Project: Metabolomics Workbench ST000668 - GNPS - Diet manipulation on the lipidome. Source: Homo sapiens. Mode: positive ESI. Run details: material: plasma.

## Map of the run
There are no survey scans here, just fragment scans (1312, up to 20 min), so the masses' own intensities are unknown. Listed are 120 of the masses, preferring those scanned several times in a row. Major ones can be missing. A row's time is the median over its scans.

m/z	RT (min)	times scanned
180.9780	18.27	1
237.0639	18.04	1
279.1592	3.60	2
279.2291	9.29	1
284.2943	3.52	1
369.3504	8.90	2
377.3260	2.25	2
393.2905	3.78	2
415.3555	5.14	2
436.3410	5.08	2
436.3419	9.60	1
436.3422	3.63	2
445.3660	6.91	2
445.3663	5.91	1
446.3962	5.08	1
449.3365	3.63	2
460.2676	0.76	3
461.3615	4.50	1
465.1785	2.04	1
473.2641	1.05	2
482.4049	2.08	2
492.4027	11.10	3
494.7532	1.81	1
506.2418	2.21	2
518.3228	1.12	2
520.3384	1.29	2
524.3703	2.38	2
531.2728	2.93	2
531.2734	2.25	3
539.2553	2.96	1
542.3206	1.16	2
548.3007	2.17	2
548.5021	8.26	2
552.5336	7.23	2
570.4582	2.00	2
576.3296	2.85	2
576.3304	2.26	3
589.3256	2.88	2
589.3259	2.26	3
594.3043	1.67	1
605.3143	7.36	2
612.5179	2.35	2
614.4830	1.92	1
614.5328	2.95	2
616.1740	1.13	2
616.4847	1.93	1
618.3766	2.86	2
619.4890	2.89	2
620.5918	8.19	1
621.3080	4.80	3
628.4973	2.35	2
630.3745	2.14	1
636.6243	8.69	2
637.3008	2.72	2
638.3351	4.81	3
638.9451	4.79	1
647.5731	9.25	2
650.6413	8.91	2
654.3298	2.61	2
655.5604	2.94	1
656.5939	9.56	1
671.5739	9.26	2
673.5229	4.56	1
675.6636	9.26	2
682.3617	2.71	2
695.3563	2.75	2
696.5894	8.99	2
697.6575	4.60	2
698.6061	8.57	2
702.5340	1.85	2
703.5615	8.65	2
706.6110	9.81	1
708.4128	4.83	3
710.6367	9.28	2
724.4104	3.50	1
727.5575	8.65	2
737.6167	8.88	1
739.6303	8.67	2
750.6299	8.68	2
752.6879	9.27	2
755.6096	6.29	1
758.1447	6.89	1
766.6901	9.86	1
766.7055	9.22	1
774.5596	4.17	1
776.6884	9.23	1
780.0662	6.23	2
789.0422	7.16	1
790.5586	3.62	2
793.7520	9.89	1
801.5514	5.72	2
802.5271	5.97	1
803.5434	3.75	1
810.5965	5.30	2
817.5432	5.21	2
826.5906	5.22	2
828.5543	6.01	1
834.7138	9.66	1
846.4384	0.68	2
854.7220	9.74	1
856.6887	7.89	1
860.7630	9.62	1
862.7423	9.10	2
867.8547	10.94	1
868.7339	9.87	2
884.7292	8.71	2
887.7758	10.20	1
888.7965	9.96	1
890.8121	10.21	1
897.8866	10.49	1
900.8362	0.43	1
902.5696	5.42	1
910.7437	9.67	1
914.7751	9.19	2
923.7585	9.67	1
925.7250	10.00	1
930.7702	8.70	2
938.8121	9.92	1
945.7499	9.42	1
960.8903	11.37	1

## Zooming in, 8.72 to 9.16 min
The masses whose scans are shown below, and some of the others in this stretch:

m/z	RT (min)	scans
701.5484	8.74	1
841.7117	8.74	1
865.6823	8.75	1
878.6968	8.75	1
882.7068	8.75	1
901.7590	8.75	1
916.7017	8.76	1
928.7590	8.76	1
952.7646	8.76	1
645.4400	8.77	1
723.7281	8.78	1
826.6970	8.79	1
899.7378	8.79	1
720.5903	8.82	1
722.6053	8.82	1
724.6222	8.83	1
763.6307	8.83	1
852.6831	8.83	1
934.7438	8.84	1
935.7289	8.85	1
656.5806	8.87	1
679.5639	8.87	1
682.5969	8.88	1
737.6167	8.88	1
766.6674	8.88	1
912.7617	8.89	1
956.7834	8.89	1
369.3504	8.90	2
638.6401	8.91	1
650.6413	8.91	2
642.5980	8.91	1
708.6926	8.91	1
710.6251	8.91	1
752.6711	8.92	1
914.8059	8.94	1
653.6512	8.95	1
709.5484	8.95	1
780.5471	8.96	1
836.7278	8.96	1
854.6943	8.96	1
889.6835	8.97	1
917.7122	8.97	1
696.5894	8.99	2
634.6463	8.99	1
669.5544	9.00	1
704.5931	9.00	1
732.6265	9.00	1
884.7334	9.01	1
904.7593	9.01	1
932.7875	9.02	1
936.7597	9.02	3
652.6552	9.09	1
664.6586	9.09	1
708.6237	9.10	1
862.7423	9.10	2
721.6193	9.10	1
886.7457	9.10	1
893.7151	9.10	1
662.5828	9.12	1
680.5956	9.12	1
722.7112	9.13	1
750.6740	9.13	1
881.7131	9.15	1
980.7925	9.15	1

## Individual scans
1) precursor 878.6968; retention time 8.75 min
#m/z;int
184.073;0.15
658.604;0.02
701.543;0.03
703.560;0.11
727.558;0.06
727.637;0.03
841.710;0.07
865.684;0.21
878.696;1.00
ether phosphatidylcholine; PC O-44:5; C52H96NO7P; [M+H]+.
Peak assignments:
184.073 C5H15NO4P+
701.543 C40H78O7P+
703.560 C40H80O7P+
878.696 precursor

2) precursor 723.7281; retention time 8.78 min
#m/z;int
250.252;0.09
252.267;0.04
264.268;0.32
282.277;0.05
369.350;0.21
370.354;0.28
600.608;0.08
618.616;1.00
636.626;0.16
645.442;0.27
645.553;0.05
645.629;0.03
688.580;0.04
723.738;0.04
Formula candidates: C46H95N2O3+, score 0.16.

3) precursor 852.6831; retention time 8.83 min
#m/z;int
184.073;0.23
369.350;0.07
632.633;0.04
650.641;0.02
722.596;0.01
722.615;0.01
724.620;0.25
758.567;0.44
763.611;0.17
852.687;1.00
Level 3: PC O-42:4 | C50H94NO7P | [M+H]+.
Peak assignments:
184.073 C5H15NO4P+
369.350 C27H45+
632.633 C42H82NO2+
763.611 C50H84O3P+
852.687 precursor

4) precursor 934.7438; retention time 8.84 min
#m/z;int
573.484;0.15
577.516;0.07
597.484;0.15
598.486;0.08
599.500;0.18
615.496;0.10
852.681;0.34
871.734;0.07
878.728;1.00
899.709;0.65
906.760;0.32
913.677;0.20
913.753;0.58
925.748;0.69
The ion is C57H101NNaO7+. This ion alone may not settle the call. (p = 0.96).
Peak assignments:
597.484 C37H66NaO4+
598.486 C38H64NO4+

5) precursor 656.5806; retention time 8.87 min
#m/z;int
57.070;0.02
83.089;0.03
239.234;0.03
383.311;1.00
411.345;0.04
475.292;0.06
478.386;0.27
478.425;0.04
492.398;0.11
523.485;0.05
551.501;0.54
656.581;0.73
Ion formula probably C39H78NO6+. This scan alone may not settle the call. Much of the strong signal is not assigned to this ion.

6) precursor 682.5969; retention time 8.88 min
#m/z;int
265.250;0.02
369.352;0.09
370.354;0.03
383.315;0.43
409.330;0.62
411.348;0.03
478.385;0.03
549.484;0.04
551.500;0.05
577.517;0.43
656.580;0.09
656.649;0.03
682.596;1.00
triacylglycerol; TG 38:1; C41H76O6; [M+NH4]+.
Peak assignments:
369.352 C27H45+
383.315 C23H43O4+
409.330 C25H45O4+
411.348 C25H47O4+
549.484 C35H65O4+
551.500 C35H67O4+
577.517 C37H69O4+
656.580 C39H78NO6+
682.596 precursor

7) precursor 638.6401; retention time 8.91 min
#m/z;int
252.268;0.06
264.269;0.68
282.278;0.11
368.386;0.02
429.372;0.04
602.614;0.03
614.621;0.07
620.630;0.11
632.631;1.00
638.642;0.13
The ion is C41H84NO3+.

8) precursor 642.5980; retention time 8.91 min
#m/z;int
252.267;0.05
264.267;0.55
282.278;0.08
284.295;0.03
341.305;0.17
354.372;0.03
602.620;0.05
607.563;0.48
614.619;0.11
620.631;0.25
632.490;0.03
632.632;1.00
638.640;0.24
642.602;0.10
The ion is C39H80NO5+. Much of the strong signal is not assigned to this ion.

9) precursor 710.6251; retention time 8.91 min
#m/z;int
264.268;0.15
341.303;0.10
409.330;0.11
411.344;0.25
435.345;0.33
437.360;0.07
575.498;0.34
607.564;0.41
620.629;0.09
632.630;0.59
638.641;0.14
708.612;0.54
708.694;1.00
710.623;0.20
Ion formula probably C43H84NO6+. This scan alone may not settle the call.

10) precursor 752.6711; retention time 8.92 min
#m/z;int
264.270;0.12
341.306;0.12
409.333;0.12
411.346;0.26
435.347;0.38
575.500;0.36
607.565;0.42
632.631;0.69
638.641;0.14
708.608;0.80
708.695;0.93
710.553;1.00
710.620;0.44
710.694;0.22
Unknown.

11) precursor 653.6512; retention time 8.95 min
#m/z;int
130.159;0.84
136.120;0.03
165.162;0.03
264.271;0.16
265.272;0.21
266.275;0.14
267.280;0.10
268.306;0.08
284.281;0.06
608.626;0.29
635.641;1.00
C41H85N2O3+ fits the precursor's mass; [M+H]+ of C41H84N2O3. Structure not assigned.
Peak assignments:
130.159 C8H20N+
267.280 C17H35N2+
635.641 C41H83N2O2+

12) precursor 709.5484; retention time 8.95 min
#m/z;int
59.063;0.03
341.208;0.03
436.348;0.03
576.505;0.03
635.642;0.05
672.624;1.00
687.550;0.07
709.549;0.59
Ion formula probably C47H74NaO3+. This ion alone may not settle the call. Much of the strong signal is not assigned to this ion.

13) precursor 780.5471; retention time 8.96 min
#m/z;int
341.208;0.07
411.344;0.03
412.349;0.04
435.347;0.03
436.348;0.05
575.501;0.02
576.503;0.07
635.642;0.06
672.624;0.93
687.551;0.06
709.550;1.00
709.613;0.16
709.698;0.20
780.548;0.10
Ion formula probably C44H79NO8P+. This scan alone may not settle the call. Much of the strong signal is not assigned to this ion.

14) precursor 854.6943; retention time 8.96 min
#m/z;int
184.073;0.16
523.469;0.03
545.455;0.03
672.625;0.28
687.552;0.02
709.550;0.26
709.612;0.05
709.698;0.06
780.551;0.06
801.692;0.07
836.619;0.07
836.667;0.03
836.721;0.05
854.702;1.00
Level 3: PC O-42:3 | C50H96NO7P | [M+H]+.
Peak assignments:
184.073 C5H15NO4P+
523.469 C33H63O4+
545.455 C35H61O4+
709.550 C42H78O6P+
836.667 C50H93O7P+•
854.702 precursor

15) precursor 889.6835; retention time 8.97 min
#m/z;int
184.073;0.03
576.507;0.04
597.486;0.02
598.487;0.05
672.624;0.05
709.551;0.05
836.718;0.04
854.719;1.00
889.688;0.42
The ion is C55H94NaO7+. This ion alone may not settle the call. Much of the strong signal is not assigned to this ion.

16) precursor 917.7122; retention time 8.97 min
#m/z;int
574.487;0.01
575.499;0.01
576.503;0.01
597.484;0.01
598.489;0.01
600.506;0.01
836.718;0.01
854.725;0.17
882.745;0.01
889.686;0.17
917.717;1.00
Ion formula probably C57H98NaO7+. This ion alone may not settle the call.

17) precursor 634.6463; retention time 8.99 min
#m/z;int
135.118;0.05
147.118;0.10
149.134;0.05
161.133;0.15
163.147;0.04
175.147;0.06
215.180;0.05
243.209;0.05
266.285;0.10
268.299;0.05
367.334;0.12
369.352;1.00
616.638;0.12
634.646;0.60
Losses from the precursor: H2O to 616.638. Formula candidates: C42H84NO2+, score 0.92. If C42H84NO2+: assigned ions: 616.638 C42H82NO+, 268.299 C18H38N+, 266.285 C18H36N+, 243.209 C18H27+, 215.180 C16H23+, 175.147 C13H19+, 161.133 C12H17+, 149.134 C11H17+, 135.118 C10H15+.

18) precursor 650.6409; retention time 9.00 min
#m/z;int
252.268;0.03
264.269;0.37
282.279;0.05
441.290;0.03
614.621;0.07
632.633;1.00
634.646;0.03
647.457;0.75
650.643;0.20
ceramide; Cer 18:1;O2/24:0; C42H83NO3; [M+H]+.
Peak assignments:
264.269 C18H34N+
282.279 C18H36NO+
614.621 C42H80NO+
632.633 C42H82NO2+
650.643 precursor

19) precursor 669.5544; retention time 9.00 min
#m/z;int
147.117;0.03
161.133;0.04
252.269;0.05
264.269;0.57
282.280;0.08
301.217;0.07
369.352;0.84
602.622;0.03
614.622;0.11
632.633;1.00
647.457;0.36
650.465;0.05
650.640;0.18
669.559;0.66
Ion formula probably C47H73O2+. This scan alone may not settle the call. Much of the strong signal is not assigned to this ion.

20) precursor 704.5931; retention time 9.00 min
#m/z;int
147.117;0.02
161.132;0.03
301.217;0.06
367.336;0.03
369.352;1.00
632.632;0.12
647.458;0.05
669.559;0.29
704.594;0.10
Losses from the precursor: H2O + NH3 to 669.559. Formula candidates: C47H78NO3+, score 0.39.

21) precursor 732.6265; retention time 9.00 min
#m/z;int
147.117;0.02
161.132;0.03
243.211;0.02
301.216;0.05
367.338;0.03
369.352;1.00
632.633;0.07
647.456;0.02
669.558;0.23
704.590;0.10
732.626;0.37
Formula candidates: C42H87NO6P+, score 0.28.

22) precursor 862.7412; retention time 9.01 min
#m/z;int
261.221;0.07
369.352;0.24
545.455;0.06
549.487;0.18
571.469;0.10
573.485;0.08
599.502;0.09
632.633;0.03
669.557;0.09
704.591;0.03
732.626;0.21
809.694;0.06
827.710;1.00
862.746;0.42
Ion C53H100NO7+, likely [M+NH4]+ of C53H96O7; structure open. (p = 0.90).
Peak assignments:
261.221 C18H29O+
369.352 C27H45+
545.455 C35H61O4+
549.487 C35H65O4+
573.485 C37H65O4+
732.626 C46H84O6+•
827.710 C53H95O6+
862.746 precursor

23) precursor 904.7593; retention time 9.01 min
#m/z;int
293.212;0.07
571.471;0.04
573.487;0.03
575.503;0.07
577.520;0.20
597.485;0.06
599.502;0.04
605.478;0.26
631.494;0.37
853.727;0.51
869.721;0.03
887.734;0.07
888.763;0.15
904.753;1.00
The ion is C55H102NO8+. (p = 0.99). Likely class: Glycerolipids.
Peak assignments:
293.212 C18H29O3+
571.471 C37H63O4+
573.487 C37H65O4+
575.503 C37H67O4+
577.520 C37H69O4+
599.502 C39H67O4+
605.478 C37H65O6+
631.494 C39H67O6+
869.721 C55H97O7+
887.734 C55H99O8+
904.753 precursor

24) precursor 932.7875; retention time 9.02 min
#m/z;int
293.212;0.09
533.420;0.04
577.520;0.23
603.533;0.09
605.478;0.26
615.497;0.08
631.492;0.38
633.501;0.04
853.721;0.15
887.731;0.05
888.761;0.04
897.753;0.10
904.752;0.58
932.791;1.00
The ion is C57H106NO8+. (p = 0.92). Likely class: Glycerolipids. This scan alone may not settle the call.
Peak assignments:
293.212 C18H29O3+
533.420 C33H57O5+
577.520 C37H69O4+
603.533 C39H71O4+
605.478 C37H65O6+
615.497 C39H67O5+
631.492 C39H67O6+
853.721 C54H95NO6+•
887.731 C55H99O8+
888.761 C55H102NO7+
897.753 C57H101O7+
932.791 precursor

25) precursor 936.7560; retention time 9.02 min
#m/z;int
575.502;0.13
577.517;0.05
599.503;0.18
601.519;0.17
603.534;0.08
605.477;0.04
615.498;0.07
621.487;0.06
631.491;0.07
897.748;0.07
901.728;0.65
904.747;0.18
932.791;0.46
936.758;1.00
Ion formula probably C59H102NO7+.
Peak assignments:
575.502 C37H67O4+
577.517 C37H69O4+
599.503 C39H67O4+
601.519 C39H69O4+
603.534 C39H71O4+
605.477 C37H65O6+
615.498 C39H67O5+
621.487 C41H65O4+
631.491 C39H67O6+
897.748 C57H101O7+
901.728 C59H97O6+
936.758 precursor

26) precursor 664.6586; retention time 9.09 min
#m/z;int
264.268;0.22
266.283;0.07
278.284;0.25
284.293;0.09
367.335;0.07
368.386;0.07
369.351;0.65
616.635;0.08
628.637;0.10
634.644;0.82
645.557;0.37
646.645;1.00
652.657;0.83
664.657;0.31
Ion C43H86NO3+, likely [M+H]+ of C43H85NO3; structure open. (p = 0.97). Likely class: Sphingolipids.
Peak assignments:
264.268 C18H34N+
266.283 C18H36N+
278.284 C19H36N+
284.293 C18H38NO+
628.637 C43H82NO+
646.645 C43H84NO2+
664.657 precursor

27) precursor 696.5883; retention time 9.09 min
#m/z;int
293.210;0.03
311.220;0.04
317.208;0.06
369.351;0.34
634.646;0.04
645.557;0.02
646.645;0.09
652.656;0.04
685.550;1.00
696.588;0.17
Ion formula probably C45H78NO4+. Much of the strong signal is not assigned to this ion.

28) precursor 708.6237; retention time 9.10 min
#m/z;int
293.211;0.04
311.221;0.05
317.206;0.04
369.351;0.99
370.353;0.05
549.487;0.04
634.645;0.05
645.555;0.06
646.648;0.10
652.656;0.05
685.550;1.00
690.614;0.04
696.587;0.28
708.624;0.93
Elutes with scan 26, and together they fit one molecule, C43H85NO3, as [M+H]+ there and [M+2Na-H]+ here. Going by this scan only: Ion C47H82NO3+, likely [M+NH4]+ of C47H78O3; structure open.

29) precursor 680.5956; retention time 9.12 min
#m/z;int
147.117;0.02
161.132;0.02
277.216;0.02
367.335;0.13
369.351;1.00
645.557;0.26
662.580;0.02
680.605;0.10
Ion C45H78NO3+, likely [M+NH4]+ of C45H74O3; structure open. (p = 0.98). Likely class: Steroids and steroid derivatives.
Peak assignments:
367.335 C27H43+
369.351 C27H45+
645.557 C45H73O2+
680.605 precursor

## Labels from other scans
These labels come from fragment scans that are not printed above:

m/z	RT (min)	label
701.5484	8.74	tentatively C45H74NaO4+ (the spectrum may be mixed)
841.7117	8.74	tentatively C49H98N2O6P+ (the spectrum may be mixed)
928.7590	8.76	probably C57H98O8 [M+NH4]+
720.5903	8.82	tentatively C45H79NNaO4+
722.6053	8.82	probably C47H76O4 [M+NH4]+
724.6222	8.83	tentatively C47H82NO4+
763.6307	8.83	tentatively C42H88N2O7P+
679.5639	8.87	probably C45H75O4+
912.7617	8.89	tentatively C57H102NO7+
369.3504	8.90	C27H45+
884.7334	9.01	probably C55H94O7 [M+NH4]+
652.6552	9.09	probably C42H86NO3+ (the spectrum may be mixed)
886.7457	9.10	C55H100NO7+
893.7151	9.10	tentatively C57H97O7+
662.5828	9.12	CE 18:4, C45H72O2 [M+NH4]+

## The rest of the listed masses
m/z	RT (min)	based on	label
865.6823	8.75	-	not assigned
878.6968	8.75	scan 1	PC O-44:5, C52H96NO7P [M+H]+
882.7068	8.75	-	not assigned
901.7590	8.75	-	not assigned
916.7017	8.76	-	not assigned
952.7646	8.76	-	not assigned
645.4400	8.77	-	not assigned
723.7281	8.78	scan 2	not assigned
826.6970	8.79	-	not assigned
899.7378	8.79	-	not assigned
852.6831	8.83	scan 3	PC O-42:4, C50H94NO7P [M+H]+
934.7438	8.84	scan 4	probably C57H101NNaO7+
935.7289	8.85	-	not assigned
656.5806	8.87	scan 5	tentatively C39H78NO6+ (the spectrum may be mixed)
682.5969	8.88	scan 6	TG 38:1, C41H76O6 [M+NH4]+
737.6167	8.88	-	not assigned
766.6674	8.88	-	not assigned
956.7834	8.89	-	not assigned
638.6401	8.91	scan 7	probably C41H84NO3+
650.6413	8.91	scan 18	Cer 18:1;O2/24:0, C42H83NO3 [M+H]+
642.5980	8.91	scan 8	probably C39H80NO5+ (the spectrum may be mixed)
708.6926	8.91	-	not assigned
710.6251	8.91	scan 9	tentatively C43H84NO6+
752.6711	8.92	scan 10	not assigned
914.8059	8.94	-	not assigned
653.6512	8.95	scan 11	probably C41H84N2O3 [M+H]+
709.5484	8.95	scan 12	tentatively C47H74NaO3+ (the spectrum may be mixed)
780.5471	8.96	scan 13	tentatively C44H79NO8P+ (the spectrum may be mixed)
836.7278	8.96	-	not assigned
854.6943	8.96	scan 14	PC O-42:3, C50H96NO7P [M+H]+
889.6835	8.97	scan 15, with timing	probably [M+Na]+ of the molecule that gives 884.7334 (C55H94O7)
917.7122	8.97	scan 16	tentatively C57H98NaO7+
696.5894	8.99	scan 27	tentatively C45H78NO4+ (the spectrum may be mixed)
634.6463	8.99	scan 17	not assigned
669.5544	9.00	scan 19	tentatively C47H73O2+ (the spectrum may be mixed)
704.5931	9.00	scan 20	not assigned
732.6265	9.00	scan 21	not assigned
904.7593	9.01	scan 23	C55H102NO8+
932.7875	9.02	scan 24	probably C57H106NO8+
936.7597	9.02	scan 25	tentatively C59H102NO7+
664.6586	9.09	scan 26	probably C43H85NO3 [M+H]+
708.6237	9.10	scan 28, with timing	probably C47H78O3 [M+NH4]+, though it may just be [M+2Na-H]+ of the molecule that gives 664.6586 (C43H85NO3)
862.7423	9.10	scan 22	probably C53H96O7 [M+NH4]+
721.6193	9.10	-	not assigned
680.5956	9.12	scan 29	probably C45H74O3 [M+NH4]+
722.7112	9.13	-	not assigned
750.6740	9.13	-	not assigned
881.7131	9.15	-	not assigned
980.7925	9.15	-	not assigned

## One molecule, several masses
- At 9.01 min, 2 masses probably come from one molecule, C55H94O7: 884.7334 [M+NH4]+ and 889.6835 [M+Na]+.